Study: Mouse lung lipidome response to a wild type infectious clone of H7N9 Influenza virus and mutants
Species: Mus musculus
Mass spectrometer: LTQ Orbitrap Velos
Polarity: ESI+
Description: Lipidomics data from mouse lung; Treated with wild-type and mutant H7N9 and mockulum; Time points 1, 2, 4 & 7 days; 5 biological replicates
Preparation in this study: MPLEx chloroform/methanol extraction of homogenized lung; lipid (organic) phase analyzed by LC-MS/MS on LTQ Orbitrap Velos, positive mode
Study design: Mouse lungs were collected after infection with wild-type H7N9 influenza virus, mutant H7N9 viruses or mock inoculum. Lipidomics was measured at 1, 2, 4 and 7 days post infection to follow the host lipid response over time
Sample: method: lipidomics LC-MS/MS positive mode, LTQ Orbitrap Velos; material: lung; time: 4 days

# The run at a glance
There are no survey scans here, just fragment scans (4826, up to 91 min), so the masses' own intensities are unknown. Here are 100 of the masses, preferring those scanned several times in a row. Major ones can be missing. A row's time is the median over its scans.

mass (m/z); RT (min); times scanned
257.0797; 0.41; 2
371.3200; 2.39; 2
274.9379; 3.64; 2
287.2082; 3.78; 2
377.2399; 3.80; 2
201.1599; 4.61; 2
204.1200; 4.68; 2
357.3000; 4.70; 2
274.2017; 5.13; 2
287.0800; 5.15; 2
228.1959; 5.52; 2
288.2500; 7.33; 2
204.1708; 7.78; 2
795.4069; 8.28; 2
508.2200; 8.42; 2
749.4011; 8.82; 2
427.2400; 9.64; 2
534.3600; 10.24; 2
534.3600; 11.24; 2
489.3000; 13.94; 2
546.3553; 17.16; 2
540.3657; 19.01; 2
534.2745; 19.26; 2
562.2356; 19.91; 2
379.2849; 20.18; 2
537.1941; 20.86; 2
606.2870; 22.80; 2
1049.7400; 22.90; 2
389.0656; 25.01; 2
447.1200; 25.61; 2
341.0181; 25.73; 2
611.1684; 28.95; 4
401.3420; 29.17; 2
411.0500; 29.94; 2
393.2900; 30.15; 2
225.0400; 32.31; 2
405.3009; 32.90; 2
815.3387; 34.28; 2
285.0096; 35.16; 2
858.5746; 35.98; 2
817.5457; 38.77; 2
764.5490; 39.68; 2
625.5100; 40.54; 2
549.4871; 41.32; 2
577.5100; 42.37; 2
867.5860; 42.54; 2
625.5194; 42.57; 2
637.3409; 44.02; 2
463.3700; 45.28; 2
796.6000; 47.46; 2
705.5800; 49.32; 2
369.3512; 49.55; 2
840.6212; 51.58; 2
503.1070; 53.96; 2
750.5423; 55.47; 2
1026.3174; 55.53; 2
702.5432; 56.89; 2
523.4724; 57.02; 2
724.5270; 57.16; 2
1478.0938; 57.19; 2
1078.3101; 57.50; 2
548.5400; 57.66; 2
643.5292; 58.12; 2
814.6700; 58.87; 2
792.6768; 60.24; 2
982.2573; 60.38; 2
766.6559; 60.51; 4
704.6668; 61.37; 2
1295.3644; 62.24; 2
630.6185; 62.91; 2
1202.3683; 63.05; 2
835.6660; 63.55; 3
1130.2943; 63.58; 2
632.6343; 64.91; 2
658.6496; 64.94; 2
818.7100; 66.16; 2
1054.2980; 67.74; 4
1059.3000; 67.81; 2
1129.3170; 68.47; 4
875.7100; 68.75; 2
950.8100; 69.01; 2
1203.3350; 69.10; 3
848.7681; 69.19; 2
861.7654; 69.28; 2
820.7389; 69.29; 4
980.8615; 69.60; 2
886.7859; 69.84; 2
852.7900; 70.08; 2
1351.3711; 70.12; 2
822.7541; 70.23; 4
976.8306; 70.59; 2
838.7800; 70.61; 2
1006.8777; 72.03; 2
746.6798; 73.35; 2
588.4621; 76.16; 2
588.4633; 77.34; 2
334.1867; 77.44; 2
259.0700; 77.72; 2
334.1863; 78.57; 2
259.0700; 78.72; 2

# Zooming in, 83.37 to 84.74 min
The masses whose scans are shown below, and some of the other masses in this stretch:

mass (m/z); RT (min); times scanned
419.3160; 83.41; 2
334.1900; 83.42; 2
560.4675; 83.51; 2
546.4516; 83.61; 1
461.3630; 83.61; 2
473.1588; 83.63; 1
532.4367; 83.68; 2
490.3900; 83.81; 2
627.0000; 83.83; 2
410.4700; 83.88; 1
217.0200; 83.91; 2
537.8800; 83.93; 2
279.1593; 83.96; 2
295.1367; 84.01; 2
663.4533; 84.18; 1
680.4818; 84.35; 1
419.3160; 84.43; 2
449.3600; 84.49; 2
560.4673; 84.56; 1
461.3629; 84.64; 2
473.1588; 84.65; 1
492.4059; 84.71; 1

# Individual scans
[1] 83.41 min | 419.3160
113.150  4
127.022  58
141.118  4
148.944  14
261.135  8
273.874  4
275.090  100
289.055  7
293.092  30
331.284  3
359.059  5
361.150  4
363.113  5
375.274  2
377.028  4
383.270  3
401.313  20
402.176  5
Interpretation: Ion formula probably C26H43O4+. This scan alone may not settle the call. Some main peaks are unassigned, so the spectrum may be mixed.

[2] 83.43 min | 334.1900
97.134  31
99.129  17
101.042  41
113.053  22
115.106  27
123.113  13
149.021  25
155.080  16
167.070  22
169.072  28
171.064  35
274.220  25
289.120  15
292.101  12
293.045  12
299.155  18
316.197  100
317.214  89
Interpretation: No confident match or formula.

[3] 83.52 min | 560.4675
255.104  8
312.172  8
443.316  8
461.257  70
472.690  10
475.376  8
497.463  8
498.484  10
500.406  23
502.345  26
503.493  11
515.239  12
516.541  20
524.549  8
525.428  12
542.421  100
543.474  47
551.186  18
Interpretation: Ion formula probably C35H62NO4+. This scan alone may not settle the call. Some main peaks are unassigned, so the spectrum may be mixed.

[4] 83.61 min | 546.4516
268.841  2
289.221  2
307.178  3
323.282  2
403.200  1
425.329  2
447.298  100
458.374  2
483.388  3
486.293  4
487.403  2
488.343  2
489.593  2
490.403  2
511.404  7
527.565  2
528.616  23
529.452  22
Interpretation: Ion formula probably C34H60NO4+. This scan alone may not settle the call. Some main peaks are unassigned, so the spectrum may be mixed.

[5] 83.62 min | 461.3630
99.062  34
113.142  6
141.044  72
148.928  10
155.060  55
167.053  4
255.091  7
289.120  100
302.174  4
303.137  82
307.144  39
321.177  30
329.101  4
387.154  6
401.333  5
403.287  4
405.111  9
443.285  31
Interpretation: The ion is C29H49O4+. This scan alone may not settle the call. Some main peaks are unassigned, so the spectrum may be mixed.

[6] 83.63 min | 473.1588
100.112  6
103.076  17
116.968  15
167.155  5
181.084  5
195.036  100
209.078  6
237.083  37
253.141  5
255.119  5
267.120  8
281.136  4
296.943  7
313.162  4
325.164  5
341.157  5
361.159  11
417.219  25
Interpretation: Low-mass fragments fit 103.076 C5H11O2+, 100.112 C6H14N+.

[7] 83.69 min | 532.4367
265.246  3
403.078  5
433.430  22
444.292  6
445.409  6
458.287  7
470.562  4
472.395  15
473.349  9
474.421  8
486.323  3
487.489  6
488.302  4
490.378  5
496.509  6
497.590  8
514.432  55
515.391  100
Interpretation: Ion formula probably C33H58NO4+.

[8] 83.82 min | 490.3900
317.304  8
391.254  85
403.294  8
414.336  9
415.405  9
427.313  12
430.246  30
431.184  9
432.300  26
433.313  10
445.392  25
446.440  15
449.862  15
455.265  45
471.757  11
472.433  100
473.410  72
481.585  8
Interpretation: Ion formula probably C30H52NO4+. Some main peaks are unassigned, so the spectrum may be mixed.

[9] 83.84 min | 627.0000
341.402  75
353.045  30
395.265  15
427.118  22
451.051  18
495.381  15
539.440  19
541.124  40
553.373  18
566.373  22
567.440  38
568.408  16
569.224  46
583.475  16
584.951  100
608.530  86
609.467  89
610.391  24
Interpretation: Likely inorganic or metal-containing ion. This scan alone may not settle the call. Confidence 0.78.

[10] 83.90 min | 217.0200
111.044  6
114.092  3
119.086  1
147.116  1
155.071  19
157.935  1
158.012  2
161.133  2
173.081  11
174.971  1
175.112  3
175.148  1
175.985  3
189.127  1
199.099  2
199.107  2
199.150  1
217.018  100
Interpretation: No confident match or formula.

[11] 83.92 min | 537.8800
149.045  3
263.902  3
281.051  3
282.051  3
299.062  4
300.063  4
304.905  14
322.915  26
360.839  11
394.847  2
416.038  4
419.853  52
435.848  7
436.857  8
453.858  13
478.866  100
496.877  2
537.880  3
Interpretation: Likely inorganic or metal-containing ion. Confidence 0.80.

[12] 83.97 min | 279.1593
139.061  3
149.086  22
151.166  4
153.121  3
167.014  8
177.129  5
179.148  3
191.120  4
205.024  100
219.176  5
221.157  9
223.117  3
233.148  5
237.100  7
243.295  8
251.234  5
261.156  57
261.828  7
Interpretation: The ion is C16H23O4+. This scan alone may not settle the call. Some main peaks are unassigned, so the spectrum may be mixed.

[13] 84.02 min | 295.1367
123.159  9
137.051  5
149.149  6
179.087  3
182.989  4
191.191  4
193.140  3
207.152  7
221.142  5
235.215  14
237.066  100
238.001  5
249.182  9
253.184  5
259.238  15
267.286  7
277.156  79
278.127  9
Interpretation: Likely siloxane background ion. This scan alone may not settle the call. Confidence 0.93.

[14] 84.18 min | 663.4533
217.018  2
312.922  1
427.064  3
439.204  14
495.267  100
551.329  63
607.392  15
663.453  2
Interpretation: Likely Tris(2,4-di-tert-butylphenyl)phosphate, CC(C)(C)c1ccc(OP(=O)(Oc2ccc(C(C)(C)C)cc2C(C)(C)C)Oc2ccc(C(C)(C)C)cc2C(C)(C)C)c(C(C)(C)C)c1 (C42H63O4P, [M+H]+). Confidence 0.80. Likely class: Organic phosphoric acids and derivatives.
Assigned peaks: 439.204: C26H32O4P+; 495.267: C30H40O4P+; 551.329: C34H48O4P+; 607.392: C38H56O4P+ (loss of C4H8); 663.453: precursor
Candidates for C42H63O4P [M+H]+, with the chance of each: Tris(2,4-di-tert-butylphenyl)phosphate, CC(C)(C)c1ccc(OP(=O)(Oc2ccc(C(C)(C)C)cc2C(C)(C)C)Oc2ccc(C(C)(C)C)cc2C(C)(C)C)c(C(C)(C)C)c1 0.80; tris(3,5-ditert-butylphenyl) phosphate, CC(C)(C)c1cc(OP(=O)(Oc2cc(C(C)(C)C)cc(C(C)(C)C)c2)Oc2cc(C(C)(C)C)cc(C(C)(C)C)c2)cc(C(C)(C)C)c1 0.04; other 0.16

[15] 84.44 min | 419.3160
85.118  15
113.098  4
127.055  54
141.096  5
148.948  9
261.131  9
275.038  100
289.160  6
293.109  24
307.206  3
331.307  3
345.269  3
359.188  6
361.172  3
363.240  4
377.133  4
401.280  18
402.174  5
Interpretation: Ion formula probably C26H43O4+. This scan alone may not settle the call. Some main peaks are unassigned, so the spectrum may be mixed.

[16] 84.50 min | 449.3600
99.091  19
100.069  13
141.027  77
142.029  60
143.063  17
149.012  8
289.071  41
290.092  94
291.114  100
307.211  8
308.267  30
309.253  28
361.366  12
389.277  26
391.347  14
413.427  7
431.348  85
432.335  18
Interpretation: Mass differences fit NH3 to 432.335. Low-mass fragments fit 99.091 C5H11N2+.

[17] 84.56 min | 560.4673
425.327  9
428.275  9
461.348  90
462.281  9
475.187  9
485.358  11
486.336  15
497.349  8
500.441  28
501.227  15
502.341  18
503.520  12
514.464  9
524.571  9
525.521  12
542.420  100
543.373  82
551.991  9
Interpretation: The ion is C35H62NO4+. This scan alone may not settle the call.

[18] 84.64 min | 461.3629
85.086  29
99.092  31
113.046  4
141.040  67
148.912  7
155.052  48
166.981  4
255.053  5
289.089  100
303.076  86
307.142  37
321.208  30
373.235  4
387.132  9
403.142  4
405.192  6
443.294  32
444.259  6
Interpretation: The ion is C29H49O4+. This scan alone may not settle the call. Some main peaks are unassigned, so the spectrum may be mixed.

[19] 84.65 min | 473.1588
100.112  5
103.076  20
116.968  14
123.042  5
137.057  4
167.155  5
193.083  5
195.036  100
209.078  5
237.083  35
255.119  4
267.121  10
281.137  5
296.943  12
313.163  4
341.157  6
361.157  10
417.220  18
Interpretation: Low-mass fragments fit 103.076 C5H11O2+, 100.112 C6H14N+.

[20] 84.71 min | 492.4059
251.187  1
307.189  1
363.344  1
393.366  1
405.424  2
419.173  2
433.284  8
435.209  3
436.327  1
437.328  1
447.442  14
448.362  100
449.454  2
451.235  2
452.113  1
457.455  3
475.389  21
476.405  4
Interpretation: Ion formula probably C30H54NO4+. This scan alone may not settle the call. Some main peaks are unassigned, so the spectrum may be mixed.

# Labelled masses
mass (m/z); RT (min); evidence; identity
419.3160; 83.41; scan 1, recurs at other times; tentatively C26H43O4+ (the spectrum may be mixed) (perhaps background, or a peak's tail)
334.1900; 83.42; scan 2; unknown
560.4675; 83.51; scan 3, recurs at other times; tentatively C35H62NO4+ (the spectrum may be mixed) (perhaps background, or a peak's tail)
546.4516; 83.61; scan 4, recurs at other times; tentatively C34H60NO4+ (the spectrum may be mixed) (perhaps background, or a peak's tail)
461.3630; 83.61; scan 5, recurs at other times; probably C29H49O4+ (the spectrum may be mixed) (perhaps background, or a peak's tail)
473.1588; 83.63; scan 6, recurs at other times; unknown (perhaps background, or a peak's tail)
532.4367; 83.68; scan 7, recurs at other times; tentatively C33H58NO4+ (perhaps background, or a peak's tail)
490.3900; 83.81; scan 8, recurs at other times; tentatively C30H52NO4+ (the spectrum may be mixed) (perhaps background, or a peak's tail)
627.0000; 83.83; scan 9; probably an inorganic or metal-containing ion
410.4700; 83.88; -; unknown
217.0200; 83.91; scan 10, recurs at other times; unknown (perhaps background, or a peak's tail)
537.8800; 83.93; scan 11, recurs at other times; probably an inorganic or metal-containing ion (perhaps background, or a peak's tail)
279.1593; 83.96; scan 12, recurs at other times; probably C16H23O4+ (the spectrum may be mixed) (perhaps background, or a peak's tail)
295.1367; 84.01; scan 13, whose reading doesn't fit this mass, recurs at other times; unknown (perhaps background, or a peak's tail)
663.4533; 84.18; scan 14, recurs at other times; likely Tris(2,4-di-tert-butylphenyl)phosphate, C42H63O4P [M+H]+, usually a lab contaminant (perhaps background, or a peak's tail)
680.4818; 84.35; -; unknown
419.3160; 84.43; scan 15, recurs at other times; tentatively C26H43O4+ (the spectrum may be mixed) (perhaps background, or a peak's tail)
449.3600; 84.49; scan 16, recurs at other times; unknown (perhaps background, or a peak's tail)
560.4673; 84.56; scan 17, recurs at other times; probably C35H62NO4+ (perhaps background, or a peak's tail)
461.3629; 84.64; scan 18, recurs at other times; probably C29H49O4+ (the spectrum may be mixed) (perhaps background, or a peak's tail)
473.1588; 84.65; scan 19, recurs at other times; unknown (perhaps background, or a peak's tail)
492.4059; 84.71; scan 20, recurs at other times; tentatively C30H54NO4+ (the spectrum may be mixed) (perhaps background, or a peak's tail)